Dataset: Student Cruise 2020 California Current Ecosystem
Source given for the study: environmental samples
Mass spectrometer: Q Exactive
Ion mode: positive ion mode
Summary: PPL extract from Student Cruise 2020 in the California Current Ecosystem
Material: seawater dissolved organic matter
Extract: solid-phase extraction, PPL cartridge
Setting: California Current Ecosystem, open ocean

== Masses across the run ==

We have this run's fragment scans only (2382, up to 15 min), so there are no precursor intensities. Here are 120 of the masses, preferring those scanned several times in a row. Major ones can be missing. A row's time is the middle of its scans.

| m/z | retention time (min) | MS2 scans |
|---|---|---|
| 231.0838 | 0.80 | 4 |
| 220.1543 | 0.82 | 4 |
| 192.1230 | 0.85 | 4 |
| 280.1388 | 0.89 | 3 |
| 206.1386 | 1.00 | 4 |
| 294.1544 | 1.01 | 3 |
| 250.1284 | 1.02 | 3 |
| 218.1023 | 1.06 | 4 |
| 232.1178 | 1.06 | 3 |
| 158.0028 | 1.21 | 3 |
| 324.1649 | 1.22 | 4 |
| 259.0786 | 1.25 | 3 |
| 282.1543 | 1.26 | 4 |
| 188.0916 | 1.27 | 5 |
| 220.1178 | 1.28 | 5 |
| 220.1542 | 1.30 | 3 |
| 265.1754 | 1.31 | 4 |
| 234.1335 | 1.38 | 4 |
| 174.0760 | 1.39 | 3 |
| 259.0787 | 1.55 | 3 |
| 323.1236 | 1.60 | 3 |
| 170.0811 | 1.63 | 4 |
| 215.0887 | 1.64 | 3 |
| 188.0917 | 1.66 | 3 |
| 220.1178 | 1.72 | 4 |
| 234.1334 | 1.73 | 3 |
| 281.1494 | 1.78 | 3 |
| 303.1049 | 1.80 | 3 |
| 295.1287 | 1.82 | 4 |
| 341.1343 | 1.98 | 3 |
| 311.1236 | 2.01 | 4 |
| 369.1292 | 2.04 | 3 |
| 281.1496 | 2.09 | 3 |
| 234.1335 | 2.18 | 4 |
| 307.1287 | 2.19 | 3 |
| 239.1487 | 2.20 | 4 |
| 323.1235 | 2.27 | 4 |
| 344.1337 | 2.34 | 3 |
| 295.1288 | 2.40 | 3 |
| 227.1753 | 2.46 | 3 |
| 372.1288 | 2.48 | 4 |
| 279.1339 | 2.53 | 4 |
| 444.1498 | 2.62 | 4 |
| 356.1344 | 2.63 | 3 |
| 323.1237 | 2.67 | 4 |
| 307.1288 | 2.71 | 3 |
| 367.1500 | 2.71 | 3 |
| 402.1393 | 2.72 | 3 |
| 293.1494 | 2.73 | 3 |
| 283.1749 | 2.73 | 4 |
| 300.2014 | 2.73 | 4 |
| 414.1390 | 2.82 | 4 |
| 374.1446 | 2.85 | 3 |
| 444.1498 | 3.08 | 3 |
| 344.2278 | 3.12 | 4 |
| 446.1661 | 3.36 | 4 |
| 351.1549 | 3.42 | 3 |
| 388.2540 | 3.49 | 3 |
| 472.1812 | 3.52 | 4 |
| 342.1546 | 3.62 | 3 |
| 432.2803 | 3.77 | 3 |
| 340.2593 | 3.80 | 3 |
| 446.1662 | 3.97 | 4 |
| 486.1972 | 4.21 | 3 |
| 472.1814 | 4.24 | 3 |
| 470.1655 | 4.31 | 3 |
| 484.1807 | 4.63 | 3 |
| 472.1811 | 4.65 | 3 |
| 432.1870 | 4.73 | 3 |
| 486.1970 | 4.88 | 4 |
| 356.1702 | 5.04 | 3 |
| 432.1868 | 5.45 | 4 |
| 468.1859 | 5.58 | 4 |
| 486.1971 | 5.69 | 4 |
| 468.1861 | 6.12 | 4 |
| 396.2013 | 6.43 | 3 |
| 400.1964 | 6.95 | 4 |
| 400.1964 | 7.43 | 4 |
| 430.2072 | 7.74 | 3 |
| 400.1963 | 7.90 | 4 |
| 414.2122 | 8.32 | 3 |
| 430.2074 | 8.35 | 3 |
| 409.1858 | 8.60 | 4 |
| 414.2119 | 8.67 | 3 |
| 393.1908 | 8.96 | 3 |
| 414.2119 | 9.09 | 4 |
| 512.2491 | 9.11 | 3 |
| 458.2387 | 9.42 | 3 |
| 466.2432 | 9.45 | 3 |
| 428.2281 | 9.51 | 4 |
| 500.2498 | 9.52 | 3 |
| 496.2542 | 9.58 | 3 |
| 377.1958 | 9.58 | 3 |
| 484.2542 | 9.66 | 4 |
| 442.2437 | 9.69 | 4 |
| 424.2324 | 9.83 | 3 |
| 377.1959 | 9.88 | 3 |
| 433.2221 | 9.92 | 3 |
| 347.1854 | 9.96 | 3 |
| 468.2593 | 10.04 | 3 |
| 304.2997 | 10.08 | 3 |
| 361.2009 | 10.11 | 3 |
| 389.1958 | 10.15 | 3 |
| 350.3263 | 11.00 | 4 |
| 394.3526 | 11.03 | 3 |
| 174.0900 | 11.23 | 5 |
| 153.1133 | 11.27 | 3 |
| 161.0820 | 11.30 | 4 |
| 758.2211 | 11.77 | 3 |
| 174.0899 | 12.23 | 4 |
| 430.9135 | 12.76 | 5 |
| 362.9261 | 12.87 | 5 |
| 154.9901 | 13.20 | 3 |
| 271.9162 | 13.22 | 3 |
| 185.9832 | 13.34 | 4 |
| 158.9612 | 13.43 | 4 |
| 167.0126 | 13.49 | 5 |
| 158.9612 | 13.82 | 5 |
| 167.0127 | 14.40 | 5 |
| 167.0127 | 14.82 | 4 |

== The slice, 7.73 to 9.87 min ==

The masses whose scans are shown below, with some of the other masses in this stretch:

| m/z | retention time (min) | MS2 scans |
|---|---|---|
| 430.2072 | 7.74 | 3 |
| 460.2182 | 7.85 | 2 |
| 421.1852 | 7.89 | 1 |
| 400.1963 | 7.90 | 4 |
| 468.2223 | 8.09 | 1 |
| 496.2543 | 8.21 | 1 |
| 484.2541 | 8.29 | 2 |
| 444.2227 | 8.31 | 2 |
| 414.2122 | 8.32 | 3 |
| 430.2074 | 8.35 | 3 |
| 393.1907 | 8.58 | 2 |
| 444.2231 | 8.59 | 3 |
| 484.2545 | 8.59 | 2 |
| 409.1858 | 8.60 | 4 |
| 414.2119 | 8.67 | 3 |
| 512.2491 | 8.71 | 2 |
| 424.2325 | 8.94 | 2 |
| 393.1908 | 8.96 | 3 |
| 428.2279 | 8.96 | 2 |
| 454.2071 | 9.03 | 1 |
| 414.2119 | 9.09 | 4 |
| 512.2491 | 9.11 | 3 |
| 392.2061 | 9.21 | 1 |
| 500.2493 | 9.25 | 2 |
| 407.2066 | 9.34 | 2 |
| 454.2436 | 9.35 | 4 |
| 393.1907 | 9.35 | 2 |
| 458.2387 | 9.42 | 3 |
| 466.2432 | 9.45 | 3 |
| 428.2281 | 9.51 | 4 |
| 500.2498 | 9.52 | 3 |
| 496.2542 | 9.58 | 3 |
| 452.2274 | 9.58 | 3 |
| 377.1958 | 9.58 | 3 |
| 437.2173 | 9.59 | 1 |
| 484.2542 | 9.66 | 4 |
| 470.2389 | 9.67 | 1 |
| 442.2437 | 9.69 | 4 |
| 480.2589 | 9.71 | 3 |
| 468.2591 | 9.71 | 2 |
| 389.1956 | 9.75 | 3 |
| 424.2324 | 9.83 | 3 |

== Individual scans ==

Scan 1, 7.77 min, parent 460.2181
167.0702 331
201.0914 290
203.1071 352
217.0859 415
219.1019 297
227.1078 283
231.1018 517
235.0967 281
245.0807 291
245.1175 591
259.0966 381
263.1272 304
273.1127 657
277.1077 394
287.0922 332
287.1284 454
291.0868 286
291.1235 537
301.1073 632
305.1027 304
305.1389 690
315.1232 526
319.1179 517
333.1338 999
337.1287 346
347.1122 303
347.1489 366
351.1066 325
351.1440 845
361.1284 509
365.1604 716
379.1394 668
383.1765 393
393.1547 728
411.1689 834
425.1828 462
Ion C21H34NO10+, likely [M+NH4]+ of C21H30O10; structure open.
Assigned peaks: 167.0702 = C9H11O3+; 201.0914 = C13H13O2+; 203.1071 = C13H15O2+; 217.0859 = C13H13O3+; 219.1019 = C13H15O3+; 227.1078 = C15H15O2+; 231.1018 = C14H15O3+; 235.0967 = C13H15O4+; 245.0807 = C14H13O4+; 245.1175 = C15H17O3+; 315.1232 = C18H19O5+; 333.1338 = C18H21O6+; 347.1489 = C19H23O6+; 351.1440 = C18H23O7+; 361.1284 = C19H21O7+; 365.1604 = C19H25O7+; 379.1394 = C19H23O8+; 393.1547 = C20H25O8+; 425.1828 = C21H29O9+ loss of H2O + NH3

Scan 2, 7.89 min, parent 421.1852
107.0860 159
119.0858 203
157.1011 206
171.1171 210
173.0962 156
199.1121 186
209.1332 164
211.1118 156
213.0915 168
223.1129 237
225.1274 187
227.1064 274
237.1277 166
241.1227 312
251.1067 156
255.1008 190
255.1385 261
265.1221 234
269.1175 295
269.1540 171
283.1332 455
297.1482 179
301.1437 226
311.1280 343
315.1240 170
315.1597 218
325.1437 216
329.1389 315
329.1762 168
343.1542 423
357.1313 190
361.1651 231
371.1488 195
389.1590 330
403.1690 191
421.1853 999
Ion C22H29O8+, likely [M+H]+ of C22H28O8; structure open.
Assigned peaks: 107.0860 = C8H11+; 119.0858 = C9H11+; 157.1011 = C12H13+; 171.1171 = C13H15+; 173.0962 = C12H13O+; 199.1121 = C14H15O+; 209.1332 = C16H17+; 211.1118 = C15H15O+; 213.0915 = C14H13O2+; 223.1129 = C16H15O+ loss of C6H14O7; 225.1274 = C16H17O+ loss of C6H12O7; 237.1277 = C17H17O+ loss of C5H12O7; 241.1227 = C16H17O2+ loss of C6H12O6; 255.1385 = C17H19O2+ loss of C5H10O6; 269.1175 = C17H17O3+ loss of C5H12O5; 269.1540 = C18H21O2+ loss of C4H8O6; 283.1332 = C18H19O3+ loss of C4H10O5; 301.1437 = C18H21O4+ loss of C4H8O4; 311.1280 = C19H19O4+; 315.1240 = C18H19O5+ loss of C4H10O3; 315.1597 = C19H23O4+ loss of C3H6O4; 325.1437 = C20H21O4+; 329.1389 = C19H21O5+ loss of C3H8O3; 329.1762 = C20H25O4+ loss of C2H4O4; 343.1542 = C20H23O5+ loss of C2H6O3; 361.1651 = C20H25O6+ loss of C2H4O2; 421.1853 = precursor

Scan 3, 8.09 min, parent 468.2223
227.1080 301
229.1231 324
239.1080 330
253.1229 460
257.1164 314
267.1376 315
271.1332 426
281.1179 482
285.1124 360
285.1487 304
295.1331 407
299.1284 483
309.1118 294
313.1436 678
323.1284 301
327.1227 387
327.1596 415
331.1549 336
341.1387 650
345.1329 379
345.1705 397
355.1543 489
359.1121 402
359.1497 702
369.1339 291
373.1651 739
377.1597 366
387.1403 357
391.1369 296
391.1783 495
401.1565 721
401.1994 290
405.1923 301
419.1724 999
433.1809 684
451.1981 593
Ion C23H34NO9+, likely [M+NH4]+ of C23H30O9; structure open.
Assigned peaks: 227.1080 = C15H15O2+; 229.1231 = C15H17O2+; 239.1080 = C16H15O2+; 253.1229 = C17H17O2+; 271.1332 = C17H19O3+ loss of C6H15NO6; 285.1487 = C18H21O3+ loss of C5H13NO6; 323.1284 = C20H19O4+; 327.1596 = C20H23O4+; 331.1549 = C19H23O5+ loss of C4H11NO4; 341.1387 = C20H21O5+; 345.1705 = C20H25O5+ loss of C3H9NO4; 355.1543 = C21H23O5+; 359.1497 = C20H23O6+; 369.1339 = C21H21O6+; 373.1651 = C21H25O6+; 377.1597 = C20H25O7+ loss of C3H9NO2; 405.1923 = C22H29O7+ loss of CH5NO2; 419.1724 = C22H27O8+; 451.1981 = C23H31O9+ loss of NH3

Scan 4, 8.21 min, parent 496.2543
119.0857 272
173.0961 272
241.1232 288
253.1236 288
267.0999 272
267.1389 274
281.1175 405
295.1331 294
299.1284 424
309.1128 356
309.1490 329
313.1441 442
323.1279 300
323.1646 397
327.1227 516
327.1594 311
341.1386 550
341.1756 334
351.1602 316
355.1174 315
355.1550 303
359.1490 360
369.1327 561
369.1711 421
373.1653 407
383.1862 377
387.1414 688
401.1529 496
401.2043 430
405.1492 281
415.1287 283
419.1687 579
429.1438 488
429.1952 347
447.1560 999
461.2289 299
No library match. Formula: undetermined. Small ions: 119.0857 C9H11+.

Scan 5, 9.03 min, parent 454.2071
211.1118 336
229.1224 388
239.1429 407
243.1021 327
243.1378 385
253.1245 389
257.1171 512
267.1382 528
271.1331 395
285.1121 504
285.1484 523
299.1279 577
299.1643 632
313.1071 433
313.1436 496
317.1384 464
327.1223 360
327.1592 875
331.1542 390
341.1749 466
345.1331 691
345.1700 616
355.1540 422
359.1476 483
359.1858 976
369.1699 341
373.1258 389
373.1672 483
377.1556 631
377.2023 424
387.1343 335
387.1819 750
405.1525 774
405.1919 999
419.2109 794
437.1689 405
Ion C22H32NO9+, likely [M+NH4]+ of C22H28O9; structure open.

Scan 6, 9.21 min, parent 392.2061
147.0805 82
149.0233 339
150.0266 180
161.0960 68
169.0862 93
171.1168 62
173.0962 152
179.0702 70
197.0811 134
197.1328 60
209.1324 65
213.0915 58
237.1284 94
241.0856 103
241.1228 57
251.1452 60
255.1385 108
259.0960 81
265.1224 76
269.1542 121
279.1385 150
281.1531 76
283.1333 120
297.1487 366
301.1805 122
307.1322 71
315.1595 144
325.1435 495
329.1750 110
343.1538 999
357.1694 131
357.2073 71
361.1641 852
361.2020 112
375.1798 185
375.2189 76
Ion C21H30NO6+, likely [M+NH4]+ of C21H26O6; structure open.

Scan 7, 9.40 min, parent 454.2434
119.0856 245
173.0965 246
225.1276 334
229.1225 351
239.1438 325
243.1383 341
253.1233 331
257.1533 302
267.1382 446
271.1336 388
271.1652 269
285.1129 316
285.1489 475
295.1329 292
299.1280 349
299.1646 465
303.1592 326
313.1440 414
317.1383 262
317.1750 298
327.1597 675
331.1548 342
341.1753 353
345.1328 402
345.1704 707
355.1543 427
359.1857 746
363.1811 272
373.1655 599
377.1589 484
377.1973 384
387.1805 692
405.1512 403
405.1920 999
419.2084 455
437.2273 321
Ion C23H36NO8+, likely [M+NH4]+ of C23H32O8; structure open.
Assigned peaks: 119.0856 = C9H11+; 173.0965 = C12H13O+; 225.1276 = C16H17O+; 229.1225 = C15H17O2+; 239.1438 = C17H19O+; 243.1383 = C16H19O2+; 303.1592 = C18H23O4+ loss of C5H13NO4; 317.1750 = C19H25O4+ loss of C4H11NO4; 327.1597 = C20H23O4+; 341.1753 = C21H25O4+; 345.1704 = C20H25O5+; 355.1543 = C21H23O5+; 359.1857 = C21H27O5+; 363.1811 = C20H27O6+ loss of C3H9NO2; 373.1655 = C21H25O6+; 377.1973 = C21H29O6+ loss of C2H7NO2; 387.1805 = C22H27O6+; 405.1920 = C22H29O7+; 419.2084 = C23H31O7+ loss of H2O + NH3

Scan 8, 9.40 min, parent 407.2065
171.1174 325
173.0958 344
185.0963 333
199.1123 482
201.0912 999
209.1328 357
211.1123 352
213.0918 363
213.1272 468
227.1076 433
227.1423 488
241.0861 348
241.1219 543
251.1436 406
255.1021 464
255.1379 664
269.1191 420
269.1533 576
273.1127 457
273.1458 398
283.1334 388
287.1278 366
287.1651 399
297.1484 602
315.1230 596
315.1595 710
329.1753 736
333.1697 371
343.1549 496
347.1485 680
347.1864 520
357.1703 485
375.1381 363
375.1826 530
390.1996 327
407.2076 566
Ion C22H31O7+, likely [M+H]+ of C22H30O7; structure open.
Assigned peaks: 171.1174 = C13H15+; 173.0958 = C12H13O+; 185.0963 = C13H13O+; 199.1123 = C14H15O+; 201.0912 = C13H13O2+; 209.1328 = C16H17+ loss of C6H14O7; 211.1123 = C15H15O+ loss of C7H16O6; 213.0918 = C14H13O2+ loss of C8H18O5; 213.1272 = C15H17O+ loss of C7H14O6; 227.1076 = C15H15O2+ loss of C7H16O5; 255.1379 = C17H19O2+ loss of C5H12O5; 273.1127 = C16H17O4+ loss of C6H14O3; 287.1278 = C17H19O4+ loss of C5H12O3; 287.1651 = C18H23O3+ loss of C4H8O4; 315.1595 = C19H23O4+ loss of C3H8O3; 329.1753 = C20H25O4+ loss of C2H6O3; 333.1697 = C19H25O5+ loss of C3H6O2; 343.1549 = C20H23O5+; 347.1864 = C20H27O5+ loss of C2H4O2; 357.1703 = C21H25O5+; 375.1826 = C21H27O6+ loss of CH4O; 407.2076 = precursor

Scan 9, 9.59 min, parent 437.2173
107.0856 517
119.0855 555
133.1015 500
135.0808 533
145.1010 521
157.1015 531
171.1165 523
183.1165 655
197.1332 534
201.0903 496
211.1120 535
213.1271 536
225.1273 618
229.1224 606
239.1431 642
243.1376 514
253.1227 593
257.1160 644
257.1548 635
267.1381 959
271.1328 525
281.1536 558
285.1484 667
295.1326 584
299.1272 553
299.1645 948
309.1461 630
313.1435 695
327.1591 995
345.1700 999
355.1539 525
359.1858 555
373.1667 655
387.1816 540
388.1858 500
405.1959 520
Ion formula C23H33O8+; adduct and structure open.
Assigned peaks: 107.0856 = C8H11+; 119.0855 = C9H11+; 133.1015 = C10H13+; 135.0808 = C9H11O+; 145.1010 = C11H13+; 157.1015 = C12H13+; 171.1165 = C13H15+; 183.1165 = C14H15+; 197.1332 = C15H17+; 211.1120 = C15H15O+; 225.1273 = C16H17O+; 229.1224 = C15H17O2+; 239.1431 = C17H19O+ loss of C6H14O7; 257.1548 = C17H21O2+ loss of C6H12O6; 299.1645 = C19H23O3+ loss of C4H10O5; 327.1591 = C20H23O4+; 345.1700 = C20H25O5+ loss of C3H8O3; 359.1858 = C21H27O5+ loss of C2H6O3; 373.1667 = C21H25O6+; 387.1816 = C22H27O6+

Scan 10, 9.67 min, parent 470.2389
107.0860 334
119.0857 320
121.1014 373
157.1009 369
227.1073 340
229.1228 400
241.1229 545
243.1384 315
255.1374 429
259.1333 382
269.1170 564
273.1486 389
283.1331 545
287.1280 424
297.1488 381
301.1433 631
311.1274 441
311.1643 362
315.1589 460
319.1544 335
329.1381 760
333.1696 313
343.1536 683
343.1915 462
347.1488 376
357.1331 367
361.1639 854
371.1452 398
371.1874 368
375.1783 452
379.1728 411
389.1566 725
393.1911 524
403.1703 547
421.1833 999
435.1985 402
Ion formula C23H36NO9+; adduct and structure open. This scan alone may not settle the call.

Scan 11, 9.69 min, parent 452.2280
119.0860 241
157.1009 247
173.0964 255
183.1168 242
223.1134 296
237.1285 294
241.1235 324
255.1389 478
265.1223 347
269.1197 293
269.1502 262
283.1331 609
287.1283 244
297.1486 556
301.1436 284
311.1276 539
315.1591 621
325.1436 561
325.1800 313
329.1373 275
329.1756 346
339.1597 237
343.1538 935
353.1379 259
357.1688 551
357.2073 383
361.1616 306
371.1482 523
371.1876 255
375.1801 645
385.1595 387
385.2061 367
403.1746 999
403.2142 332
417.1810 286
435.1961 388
Ion C23H34NO8+, likely [M+NH4]+ of C23H30O8; structure open.

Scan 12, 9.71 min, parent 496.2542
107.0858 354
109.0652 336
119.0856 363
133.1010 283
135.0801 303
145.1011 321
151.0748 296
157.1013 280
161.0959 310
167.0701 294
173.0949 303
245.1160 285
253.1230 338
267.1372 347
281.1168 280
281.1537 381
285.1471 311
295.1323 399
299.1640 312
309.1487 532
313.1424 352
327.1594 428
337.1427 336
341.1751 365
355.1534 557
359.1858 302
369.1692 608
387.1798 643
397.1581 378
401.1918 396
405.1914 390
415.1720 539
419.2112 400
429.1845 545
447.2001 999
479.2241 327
Ion C25H38NO9+, likely [M+NH4]+ of C25H34O9; structure open.

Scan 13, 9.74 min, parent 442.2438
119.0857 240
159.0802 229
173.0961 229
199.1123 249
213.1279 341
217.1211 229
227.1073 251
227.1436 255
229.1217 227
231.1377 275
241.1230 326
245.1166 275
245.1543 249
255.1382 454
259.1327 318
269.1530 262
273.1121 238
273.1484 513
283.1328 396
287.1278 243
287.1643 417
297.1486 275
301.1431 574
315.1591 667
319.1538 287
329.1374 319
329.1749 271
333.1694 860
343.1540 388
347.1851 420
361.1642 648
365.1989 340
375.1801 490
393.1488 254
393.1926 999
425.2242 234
Ion C22H36NO8+, likely [M+NH4]+ of C22H32O8; structure open.

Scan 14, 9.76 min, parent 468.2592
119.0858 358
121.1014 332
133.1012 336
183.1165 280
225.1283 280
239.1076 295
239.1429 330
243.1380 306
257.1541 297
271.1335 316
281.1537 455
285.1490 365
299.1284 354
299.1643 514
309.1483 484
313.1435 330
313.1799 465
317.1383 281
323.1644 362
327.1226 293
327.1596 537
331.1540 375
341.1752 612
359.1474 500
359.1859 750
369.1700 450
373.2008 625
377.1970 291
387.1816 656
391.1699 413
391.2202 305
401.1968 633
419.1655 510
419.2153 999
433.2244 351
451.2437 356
Ion formula C24H38NO8+; adduct and structure open.

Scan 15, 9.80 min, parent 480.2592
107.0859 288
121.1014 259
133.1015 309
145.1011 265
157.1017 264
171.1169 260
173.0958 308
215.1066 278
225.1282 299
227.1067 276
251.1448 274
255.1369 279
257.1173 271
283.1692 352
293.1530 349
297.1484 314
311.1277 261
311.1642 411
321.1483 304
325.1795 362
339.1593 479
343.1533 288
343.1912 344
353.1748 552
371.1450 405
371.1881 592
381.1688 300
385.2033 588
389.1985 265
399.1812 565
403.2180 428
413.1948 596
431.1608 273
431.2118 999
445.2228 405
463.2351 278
Ion formula C25H38NO8+; adduct and structure open.
Assigned peaks: 107.0859 = C8H11+; 121.1014 = C9H13+; 133.1015 = C10H13+; 145.1011 = C11H13+; 157.1017 = C12H13+; 171.1169 = C13H15+; 173.0958 = C12H13O+; 215.1066 = C14H15O2+; 225.1282 = C16H17O+; 227.1067 = C15H15O2+; 251.1448 = C18H19O+; 257.1173 = C16H17O3+; 283.1692 = C19H23O2+ loss of C6H15NO6; 343.1912 = C21H27O4+ loss of C4H11NO4; 353.1748 = C22H25O4+; 385.2033 = C23H29O5+; 389.1985 = C25H27NO3+•; 399.1812 = C23H27O6+; 445.2228 = C25H33O7+ loss of H2O + NH3; 463.2351 = C25H35O8+ loss of NH3

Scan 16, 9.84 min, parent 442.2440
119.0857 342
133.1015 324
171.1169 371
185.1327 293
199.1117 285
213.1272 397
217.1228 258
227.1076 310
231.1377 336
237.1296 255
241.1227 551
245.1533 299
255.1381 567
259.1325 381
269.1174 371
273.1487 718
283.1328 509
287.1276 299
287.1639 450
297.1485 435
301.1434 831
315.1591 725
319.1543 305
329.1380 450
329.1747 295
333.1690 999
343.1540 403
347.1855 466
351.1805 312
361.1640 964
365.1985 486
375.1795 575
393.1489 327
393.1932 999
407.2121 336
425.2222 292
Ion C22H36NO8+, likely [M+NH4]+ of C22H32O8; structure open.

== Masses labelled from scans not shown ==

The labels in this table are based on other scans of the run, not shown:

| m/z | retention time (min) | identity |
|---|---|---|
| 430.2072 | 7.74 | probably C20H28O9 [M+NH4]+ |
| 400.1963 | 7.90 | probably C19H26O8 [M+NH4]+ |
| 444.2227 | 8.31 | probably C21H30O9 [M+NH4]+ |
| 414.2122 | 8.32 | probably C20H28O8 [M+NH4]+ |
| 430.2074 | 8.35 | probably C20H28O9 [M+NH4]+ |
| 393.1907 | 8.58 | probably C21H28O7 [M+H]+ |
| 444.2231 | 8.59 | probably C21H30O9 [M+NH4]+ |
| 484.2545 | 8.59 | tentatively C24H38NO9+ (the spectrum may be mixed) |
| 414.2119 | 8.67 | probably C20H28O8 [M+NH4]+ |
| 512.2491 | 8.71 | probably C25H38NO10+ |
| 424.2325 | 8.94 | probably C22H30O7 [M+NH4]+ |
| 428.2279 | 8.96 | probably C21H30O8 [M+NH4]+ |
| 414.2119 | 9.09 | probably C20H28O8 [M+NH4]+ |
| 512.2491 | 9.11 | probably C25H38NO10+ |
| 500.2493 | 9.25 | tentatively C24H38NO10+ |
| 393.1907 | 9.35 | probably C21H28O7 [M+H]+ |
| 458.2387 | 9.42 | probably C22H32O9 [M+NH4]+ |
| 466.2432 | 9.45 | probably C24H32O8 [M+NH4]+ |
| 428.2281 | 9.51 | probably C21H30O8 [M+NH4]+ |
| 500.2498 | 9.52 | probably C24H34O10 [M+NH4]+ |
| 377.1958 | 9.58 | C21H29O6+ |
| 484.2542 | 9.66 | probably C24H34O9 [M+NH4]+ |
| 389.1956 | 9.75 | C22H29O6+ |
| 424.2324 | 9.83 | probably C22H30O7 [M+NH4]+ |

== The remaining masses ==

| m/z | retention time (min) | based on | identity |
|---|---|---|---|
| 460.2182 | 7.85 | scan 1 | probably C21H30O10 [M+NH4]+ |
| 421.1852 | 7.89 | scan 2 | probably C22H28O8 [M+H]+ |
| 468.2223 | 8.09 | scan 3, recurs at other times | probably C23H30O9 [M+NH4]+ (perhaps background, or a peak's tail) |
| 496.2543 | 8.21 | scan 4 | unassigned |
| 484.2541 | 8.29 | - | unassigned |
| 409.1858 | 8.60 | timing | probably [M+H-H2O]+ of the molecule that gives 444.2231 (C21H30O9) |
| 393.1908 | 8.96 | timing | probably [M+H-H2O]+ of the molecule that gives 428.2279 (C21H30O8) |
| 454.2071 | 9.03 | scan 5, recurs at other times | probably C22H28O9 [M+NH4]+ (perhaps background, or a peak's tail) |
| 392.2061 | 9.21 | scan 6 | probably C21H26O6 [M+NH4]+ |
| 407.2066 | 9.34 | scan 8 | probably C22H30O7 [M+H]+ |
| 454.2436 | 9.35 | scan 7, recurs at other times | probably C23H32O8 [M+NH4]+ (perhaps background, or a peak's tail) |
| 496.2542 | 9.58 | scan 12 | probably C25H34O9 [M+NH4]+ |
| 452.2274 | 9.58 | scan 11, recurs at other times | probably C23H30O8 [M+NH4]+ (perhaps background, or a peak's tail) |
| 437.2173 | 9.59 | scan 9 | C23H33O8+ |
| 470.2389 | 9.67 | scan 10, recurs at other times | probably C23H36NO9+ (perhaps background, or a peak's tail) |
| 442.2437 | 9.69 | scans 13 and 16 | probably C22H32O8 [M+NH4]+ |
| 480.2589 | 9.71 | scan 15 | C25H38NO8+ |
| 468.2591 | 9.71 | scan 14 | probably C24H38NO8+ |

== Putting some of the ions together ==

- At 8.59 min, 2 masses probably come from one molecule, C21H30O9: 444.2231 [M+NH4]+ and 409.1858 [M+H-H2O]+.
- At 8.96 min, 2 masses probably come from one molecule, C21H30O8: 428.2279 [M+NH4]+ and 393.1908 [M+H-H2O]+.